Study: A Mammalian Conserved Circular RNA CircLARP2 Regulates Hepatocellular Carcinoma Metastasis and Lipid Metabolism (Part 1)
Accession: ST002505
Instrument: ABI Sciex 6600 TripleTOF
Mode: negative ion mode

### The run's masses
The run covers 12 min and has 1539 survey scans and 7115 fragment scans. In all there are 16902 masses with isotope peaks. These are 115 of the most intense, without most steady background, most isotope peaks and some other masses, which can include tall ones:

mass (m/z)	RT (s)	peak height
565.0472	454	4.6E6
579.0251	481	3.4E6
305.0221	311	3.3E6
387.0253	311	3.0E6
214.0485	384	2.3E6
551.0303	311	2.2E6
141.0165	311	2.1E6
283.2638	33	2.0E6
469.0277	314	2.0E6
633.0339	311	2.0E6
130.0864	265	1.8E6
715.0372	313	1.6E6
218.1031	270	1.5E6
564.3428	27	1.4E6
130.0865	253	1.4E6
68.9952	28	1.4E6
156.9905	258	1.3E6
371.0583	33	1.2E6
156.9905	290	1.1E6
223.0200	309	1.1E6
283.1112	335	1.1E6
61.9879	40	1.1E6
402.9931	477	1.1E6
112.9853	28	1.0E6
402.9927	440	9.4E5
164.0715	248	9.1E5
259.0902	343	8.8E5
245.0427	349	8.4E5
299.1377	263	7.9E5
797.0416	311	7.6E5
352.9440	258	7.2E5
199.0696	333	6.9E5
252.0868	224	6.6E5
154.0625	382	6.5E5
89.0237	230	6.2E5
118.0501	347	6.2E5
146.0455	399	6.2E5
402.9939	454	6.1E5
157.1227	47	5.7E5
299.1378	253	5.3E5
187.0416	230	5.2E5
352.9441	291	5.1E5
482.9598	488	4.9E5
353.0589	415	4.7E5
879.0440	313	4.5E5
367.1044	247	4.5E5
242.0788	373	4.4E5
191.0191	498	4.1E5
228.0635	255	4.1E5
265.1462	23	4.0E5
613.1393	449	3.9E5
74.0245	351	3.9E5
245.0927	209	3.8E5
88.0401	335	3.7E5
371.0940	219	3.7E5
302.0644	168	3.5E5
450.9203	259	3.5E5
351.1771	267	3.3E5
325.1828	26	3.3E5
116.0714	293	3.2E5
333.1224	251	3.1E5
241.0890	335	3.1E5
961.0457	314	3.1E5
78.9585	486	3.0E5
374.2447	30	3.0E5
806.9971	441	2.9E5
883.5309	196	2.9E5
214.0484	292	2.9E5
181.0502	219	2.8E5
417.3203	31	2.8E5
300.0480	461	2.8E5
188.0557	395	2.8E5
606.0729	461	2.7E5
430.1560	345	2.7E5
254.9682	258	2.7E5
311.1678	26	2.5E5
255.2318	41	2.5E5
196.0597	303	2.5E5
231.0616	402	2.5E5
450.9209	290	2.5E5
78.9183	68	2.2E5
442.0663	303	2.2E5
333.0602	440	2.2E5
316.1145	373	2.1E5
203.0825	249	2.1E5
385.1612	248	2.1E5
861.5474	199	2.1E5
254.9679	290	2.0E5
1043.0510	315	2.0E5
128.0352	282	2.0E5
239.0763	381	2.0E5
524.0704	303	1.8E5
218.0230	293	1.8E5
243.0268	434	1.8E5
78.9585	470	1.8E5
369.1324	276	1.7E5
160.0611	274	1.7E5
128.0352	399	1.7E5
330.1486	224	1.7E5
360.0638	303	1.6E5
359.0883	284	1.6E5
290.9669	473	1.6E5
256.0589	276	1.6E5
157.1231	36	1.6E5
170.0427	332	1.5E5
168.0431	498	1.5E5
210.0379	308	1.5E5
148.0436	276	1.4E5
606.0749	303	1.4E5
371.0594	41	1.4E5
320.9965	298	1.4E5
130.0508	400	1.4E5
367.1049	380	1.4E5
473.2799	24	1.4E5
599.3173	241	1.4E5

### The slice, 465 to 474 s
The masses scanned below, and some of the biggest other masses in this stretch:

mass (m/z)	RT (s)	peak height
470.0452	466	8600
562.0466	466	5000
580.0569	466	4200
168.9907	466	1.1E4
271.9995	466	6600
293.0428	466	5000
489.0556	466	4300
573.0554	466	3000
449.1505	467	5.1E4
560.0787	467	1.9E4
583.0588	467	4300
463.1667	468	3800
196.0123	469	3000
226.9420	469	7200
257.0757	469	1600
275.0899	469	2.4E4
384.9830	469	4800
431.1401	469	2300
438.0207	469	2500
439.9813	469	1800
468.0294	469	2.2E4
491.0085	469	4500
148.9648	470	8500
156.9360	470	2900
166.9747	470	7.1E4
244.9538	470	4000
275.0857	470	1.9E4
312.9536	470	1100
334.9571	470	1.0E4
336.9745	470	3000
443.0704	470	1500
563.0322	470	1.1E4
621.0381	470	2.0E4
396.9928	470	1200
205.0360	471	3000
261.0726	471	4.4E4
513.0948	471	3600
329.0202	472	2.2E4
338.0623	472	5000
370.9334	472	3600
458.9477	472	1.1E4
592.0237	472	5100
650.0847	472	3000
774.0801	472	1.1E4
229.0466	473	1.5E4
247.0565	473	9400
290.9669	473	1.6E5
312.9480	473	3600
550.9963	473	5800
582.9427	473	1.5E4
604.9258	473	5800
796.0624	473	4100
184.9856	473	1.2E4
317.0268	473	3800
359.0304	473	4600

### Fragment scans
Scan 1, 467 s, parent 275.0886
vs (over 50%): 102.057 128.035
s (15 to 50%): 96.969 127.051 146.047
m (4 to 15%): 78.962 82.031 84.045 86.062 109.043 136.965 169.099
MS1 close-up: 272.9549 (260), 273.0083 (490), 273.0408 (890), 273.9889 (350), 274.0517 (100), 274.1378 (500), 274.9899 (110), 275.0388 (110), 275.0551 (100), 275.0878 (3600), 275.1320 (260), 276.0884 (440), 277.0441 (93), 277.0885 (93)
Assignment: Ion formula C10H15N2O7-; adduct and structure open. Class: Carboxylic acids and derivatives.
Peak formulas, by exact mass: 84.045 = C4H6NO- | 86.062 = C4H8NO- | 102.057 = C4H8NO2- | 127.051 = C5H7N2O2- | 128.035 = C5H6NO3- | 146.047 = C5H8NO4- | 169.099 = C8H13N2O2-

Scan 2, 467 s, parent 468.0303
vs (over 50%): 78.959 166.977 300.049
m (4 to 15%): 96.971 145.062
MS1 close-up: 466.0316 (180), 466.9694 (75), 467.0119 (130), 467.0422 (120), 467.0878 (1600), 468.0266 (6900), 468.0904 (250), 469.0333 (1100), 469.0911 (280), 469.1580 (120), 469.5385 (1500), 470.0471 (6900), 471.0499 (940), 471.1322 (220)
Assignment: Likely inorganic or metal-containing ion.

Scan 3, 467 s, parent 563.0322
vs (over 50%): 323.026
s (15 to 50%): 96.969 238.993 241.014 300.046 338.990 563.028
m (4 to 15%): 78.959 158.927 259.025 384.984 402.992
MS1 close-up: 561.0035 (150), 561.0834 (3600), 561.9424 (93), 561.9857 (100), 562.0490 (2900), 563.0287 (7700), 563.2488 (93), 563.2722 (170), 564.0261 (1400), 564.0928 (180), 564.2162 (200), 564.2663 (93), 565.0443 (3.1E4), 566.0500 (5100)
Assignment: Ion formula C15H21N2O17P2-; adduct and structure open. Class: Pyrimidine nucleotides.
Peak formulas, by exact mass: 78.959 = O3P- | 96.969 = H2O4P- | 300.046 = C8H15NO9P- | 563.028 = precursor

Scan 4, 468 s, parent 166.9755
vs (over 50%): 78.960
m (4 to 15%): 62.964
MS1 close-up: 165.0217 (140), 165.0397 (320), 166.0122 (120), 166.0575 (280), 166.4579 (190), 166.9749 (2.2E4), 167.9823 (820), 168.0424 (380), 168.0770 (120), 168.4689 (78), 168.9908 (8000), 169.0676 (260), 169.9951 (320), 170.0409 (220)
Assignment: Best ion formula, uncertain: C3H4O6P-. This ion alone may not settle the call.

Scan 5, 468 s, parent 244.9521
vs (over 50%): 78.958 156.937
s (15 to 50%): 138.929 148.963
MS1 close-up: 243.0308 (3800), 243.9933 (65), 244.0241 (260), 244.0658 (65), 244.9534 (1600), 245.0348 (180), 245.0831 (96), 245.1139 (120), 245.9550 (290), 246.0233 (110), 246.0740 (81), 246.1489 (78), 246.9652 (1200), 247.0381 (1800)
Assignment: Likely inorganic or metal-containing ion.

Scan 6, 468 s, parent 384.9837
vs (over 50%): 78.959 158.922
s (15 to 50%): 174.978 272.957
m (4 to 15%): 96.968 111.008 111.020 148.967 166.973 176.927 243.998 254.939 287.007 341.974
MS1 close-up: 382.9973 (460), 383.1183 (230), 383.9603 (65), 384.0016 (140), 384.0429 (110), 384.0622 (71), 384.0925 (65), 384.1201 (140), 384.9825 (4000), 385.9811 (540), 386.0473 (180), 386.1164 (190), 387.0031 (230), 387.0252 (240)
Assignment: C9H11N2O11P2-; most likely C9H12N2O11P2 as [M-H]-. No structure assigned. Much of the strong signal is not assigned to this ion.

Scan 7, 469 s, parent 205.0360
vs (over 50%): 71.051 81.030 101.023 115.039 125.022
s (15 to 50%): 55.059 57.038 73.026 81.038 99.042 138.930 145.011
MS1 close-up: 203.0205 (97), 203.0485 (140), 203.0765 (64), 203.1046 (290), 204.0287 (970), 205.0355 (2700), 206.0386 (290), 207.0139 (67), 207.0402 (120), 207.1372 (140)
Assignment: C7H9O7-; most likely C7H10O7 as [M-H]-. No structure assigned. Much of the strong signal is not assigned to this ion.

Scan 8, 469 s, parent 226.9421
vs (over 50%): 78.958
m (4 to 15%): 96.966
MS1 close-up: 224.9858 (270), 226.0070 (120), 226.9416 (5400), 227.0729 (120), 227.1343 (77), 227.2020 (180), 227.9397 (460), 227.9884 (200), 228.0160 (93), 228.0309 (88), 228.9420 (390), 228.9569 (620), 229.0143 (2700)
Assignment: Likely inorganic or metal-containing ion.

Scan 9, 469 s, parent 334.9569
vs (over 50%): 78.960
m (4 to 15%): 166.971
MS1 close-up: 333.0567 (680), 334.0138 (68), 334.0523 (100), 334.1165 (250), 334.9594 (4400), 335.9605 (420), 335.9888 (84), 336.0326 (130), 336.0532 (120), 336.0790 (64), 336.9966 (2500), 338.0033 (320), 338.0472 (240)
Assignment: Best ion formula, uncertain: C6H9O12P2-.
Peak formulas, by exact mass: 78.960 = O3P-
Chance of each structure for C3H5O6P [2M-H]-: Phosphoenolpyruvate, C=C(OP(=O)(O)O)C(=O)O, p=0.28 | O=P12OC(CO)C(O)(O1)O2, p=0.05 | (1-hydroxy-3-oxoprop-1-en-2-yl) dihydrogen phosphate, O=CC(=CO)OP(=O)(O)O, p=0.04 | CC1(O)OP2(=O)OC1(O)O2, p=0.03 | something else, p=0.60

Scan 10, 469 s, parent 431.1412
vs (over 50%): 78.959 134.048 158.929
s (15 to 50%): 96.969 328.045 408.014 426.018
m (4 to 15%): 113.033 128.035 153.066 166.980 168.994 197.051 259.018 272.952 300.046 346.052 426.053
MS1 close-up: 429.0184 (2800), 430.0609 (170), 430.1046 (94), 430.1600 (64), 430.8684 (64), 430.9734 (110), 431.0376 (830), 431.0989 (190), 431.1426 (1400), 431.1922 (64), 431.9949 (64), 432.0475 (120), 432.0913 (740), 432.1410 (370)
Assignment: Ion formula C16H23N4O10-; adduct and structure open. This ion alone may not settle the call. Much of the strong signal is not assigned to this ion. The spectrum may be mixed.

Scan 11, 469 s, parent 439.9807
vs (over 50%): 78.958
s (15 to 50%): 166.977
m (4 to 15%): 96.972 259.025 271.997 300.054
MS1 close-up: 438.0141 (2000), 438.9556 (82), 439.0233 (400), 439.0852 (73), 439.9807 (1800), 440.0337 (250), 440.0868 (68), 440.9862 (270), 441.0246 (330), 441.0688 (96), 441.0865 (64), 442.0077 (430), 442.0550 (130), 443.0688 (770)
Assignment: Likely inorganic or metal-containing ion.

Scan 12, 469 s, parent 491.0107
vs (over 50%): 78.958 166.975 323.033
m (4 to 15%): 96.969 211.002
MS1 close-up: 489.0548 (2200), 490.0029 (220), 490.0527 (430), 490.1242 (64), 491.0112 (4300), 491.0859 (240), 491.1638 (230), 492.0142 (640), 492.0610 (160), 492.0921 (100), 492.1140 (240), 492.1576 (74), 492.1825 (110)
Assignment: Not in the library, but it fragments like UDP-xylose (O=c1ccn(C2OC(COP(=O)(O)OP(=O)(O)OC3OCC(O)C(O)C3O)C(O)C2O)c(=O)[nH]1) offset by -44.0262 = -C2H4O. That gives C12H18N2O15P2 ([M-H]-). The link is tentative.
Peak formulas, by exact mass: 78.958 = O3P- | 96.969 = H2O4P- | 166.975 = C3H4O6P- | 211.002 = C5H8O7P-

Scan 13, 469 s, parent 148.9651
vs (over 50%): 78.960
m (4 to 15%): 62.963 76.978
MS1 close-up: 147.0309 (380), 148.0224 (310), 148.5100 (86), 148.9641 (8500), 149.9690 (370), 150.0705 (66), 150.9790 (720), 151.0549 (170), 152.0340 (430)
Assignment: C3H2O5P-; most likely C3H3O5P as [M-H]-. No structure assigned.
Peak formulas, by exact mass: 78.960 = O3P-
Chance of each structure for C3H3O5P [M-H]-: 2-oxo-3-phosphopropanoic acid, O=C(O)C(=O)CP(=O)=O, p=0.13 | 3-phosphonoprop-2-ynoic acid, O=C(O)C#CP(=O)(O)O, p=0.08 | C#CC(=O)OP(=O)(O)O (in silico), p=0.07 | CC(=O)C12OP(=O)(O1)O2, p=0.05 | something else, p=0.67

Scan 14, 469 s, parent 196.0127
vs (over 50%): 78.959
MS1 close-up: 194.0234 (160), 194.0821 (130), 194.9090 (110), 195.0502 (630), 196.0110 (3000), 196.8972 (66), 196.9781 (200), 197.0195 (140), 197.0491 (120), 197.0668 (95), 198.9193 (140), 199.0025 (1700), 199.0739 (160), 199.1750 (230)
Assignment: C3H7N3O5P-; most likely C3H8N3O5P as [M-H]-. No structure assigned. A better scan would help confirm this.
Peak formulas, by exact mass: 78.959 = O3P-
Chance of each structure for C3H8N3O5P [M-H]-: phosphoguanidinoacetic acid, NC(=NCC(=O)O)NP(=O)(O)O, p=0.30 | something else, p=0.70

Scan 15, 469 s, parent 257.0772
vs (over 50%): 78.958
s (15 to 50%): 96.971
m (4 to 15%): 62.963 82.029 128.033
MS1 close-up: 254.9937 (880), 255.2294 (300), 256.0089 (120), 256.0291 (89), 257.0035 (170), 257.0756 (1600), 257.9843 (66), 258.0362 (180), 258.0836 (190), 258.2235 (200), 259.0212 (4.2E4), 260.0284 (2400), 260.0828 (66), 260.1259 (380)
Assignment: Best ion formula, uncertain: C10H13N2O6-. This ion alone may not settle the call. Much of the strong signal is not assigned to this ion.

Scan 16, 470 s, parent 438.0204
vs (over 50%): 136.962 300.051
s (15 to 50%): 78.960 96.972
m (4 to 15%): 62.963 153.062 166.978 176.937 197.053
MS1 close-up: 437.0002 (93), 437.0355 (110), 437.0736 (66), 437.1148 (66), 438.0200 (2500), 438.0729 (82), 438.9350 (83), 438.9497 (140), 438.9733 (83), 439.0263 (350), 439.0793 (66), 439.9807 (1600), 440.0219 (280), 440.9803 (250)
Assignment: Likely inorganic or metal-containing ion.

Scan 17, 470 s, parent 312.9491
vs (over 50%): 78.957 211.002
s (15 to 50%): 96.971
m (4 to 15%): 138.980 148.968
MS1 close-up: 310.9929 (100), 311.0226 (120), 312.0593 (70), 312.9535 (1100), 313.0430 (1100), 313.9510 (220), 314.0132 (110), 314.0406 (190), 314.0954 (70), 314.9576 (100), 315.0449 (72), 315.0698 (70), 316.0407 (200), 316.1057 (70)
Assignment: Likely inorganic or metal-containing ion.

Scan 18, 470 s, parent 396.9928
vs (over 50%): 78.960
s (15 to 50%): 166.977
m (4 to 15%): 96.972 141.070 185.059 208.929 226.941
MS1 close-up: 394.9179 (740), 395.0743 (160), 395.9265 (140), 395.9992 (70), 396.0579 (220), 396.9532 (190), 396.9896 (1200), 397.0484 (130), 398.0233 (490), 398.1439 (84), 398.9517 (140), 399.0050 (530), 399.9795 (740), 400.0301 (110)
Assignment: Likely inorganic or metal-containing ion.

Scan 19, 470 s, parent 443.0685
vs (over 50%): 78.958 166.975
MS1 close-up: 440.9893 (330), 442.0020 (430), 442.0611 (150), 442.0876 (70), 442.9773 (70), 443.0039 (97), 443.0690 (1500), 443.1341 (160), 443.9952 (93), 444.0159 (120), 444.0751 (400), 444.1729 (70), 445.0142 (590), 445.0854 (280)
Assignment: Likely inorganic or metal-containing ion.

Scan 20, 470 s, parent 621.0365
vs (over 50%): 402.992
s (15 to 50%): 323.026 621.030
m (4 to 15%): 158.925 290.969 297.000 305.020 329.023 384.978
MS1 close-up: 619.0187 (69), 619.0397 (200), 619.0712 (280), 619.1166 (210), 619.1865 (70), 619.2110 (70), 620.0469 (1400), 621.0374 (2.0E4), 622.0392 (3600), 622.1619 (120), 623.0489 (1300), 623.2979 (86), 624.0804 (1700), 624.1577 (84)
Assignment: C17H23N2O19P2-; most likely C17H24N2O19P2 as [M-H]-. No structure assigned.
Chance of each structure for C17H24N2O19P2 [M-H]-: CC(=O)OC1C(O)C(OP(=O)(O)OP(=O)(O)OCC2OC(n3ccc(=O)[nH]c3=O)C(O)C2O)OC(C(=O)O)C1O (in silico), p=0.11 | CC(=O)OC1C(C(=O)O)OC(OP(=O)(O)OP(=O)(O)OCC2OC(n3ccc(=O)[nH]c3=O)C(O)C2O)C(O)C1O (in silico), p=0.05 | CC(=O)OC1C(OP(=O)(O)OP(=O)(O)OCC2OC(n3ccc(=O)[nH]c3=O)C(O)C2O)OC(C(=O)O)C(O)C1O (in silico), p=0.03 | something else, p=0.81

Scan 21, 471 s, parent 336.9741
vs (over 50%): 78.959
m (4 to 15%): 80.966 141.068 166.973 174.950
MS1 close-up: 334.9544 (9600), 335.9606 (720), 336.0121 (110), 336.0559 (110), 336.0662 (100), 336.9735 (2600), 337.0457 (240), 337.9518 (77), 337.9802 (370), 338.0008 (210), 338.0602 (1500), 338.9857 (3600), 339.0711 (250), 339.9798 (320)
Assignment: Likely inorganic or metal-containing ion.

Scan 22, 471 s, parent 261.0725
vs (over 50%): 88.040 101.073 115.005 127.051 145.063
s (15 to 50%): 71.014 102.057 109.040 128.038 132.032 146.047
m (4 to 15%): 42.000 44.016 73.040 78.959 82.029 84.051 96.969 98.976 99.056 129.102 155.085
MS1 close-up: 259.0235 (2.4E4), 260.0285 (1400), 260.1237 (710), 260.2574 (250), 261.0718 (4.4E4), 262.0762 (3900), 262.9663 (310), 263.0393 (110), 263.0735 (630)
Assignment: C9H13N2O7-; most likely C9H14N2O7 as [M-H]-. No structure assigned. Class: Carboxylic acids and derivatives.
Peak formulas, by exact mass: 42.000 = CNO- | 71.014 = C3H3O2- | 73.040 = C2H5N2O- | 82.029 = C4H4NO- | 88.040 = C3H6NO2- | 99.056 = C4H7N2O- | 101.073 = C4H9N2O- | 102.057 = C4H8NO2- | 109.040 = C5H5N2O- | 115.005 = C4H3O4- | 127.051 = C5H7N2O2- | 129.102 = C6H13N2O- | 146.047 = C5H8NO4-
Chance of each structure for C9H14N2O7 [M-H]-: NC(CCC(=O)O)C(=O)NC(CC(=O)O)C(=O)O, p=0.40 | Glutamylaspartate, NC(CCC(=O)NC(CC(=O)O)C(=O)O)C(=O)O, p=0.11 | something else, p=0.49

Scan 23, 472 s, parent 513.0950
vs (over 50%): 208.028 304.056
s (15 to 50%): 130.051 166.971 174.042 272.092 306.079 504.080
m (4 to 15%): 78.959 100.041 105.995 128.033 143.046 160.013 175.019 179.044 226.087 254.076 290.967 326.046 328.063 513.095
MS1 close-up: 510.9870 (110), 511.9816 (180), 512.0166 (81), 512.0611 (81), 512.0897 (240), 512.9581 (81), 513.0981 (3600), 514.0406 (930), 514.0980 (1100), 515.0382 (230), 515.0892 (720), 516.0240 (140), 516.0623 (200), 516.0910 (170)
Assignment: Fragments with one fitting formula: 100.041 C4H6NO2-. Formula candidates: C25H17ClF3N4O3- 0.20.

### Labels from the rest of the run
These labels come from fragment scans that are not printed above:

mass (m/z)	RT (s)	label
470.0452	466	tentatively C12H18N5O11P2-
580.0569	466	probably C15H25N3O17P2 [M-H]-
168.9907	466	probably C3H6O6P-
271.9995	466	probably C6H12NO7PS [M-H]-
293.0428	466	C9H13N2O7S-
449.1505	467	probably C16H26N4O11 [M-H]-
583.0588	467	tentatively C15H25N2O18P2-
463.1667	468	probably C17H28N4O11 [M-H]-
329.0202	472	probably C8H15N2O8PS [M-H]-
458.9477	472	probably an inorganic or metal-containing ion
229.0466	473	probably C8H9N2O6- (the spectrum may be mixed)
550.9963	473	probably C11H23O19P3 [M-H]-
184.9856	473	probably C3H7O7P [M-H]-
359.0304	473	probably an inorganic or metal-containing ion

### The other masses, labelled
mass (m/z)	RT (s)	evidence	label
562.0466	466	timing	probably [M-H-H2O]- of the molecule that gives 580.0569 (C15H25N3O17P2)
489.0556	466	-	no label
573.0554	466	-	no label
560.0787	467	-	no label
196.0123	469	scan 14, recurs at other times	probably C3H8N3O5P [M-H]- (perhaps background, or a peak's tail)
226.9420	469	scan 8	probably an inorganic or metal-containing ion
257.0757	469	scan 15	tentatively C10H13N2O6- (the spectrum may be mixed)
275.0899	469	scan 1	C10H15N2O7-
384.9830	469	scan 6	probably C9H12N2O11P2 [M-H]- (the spectrum may be mixed)
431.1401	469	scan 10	probably C16H23N4O10- (the spectrum may be mixed)
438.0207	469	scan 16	probably an inorganic or metal-containing ion
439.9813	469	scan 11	probably an inorganic or metal-containing ion
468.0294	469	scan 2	probably an inorganic or metal-containing ion
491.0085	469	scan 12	probably C12H18N2O15P2 [M-H]-
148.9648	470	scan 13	probably C3H3O5P [M-H]-
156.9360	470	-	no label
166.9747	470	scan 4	tentatively C3H4O6P-
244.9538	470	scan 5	probably an inorganic or metal-containing ion
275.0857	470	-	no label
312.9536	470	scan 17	probably an inorganic or metal-containing ion
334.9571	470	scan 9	tentatively C6H9O12P2-
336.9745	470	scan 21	probably an inorganic or metal-containing ion
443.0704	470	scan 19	probably an inorganic or metal-containing ion
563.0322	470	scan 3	C15H21N2O17P2-
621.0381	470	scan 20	probably C17H24N2O19P2 [M-H]-
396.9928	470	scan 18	probably an inorganic or metal-containing ion
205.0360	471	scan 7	probably C7H10O7 [M-H]- (the spectrum may be mixed)
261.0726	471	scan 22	probably C9H14N2O7 [M-H]-
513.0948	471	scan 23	no label
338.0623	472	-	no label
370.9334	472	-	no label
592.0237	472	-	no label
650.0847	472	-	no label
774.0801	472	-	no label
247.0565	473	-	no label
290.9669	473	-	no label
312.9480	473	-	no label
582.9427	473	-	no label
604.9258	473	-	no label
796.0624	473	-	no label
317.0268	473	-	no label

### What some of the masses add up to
- At 466 s, 2 masses probably come from one molecule, C15H25N3O17P2: 580.0569 [M-H]- and 562.0466 [M-H-H2O]-.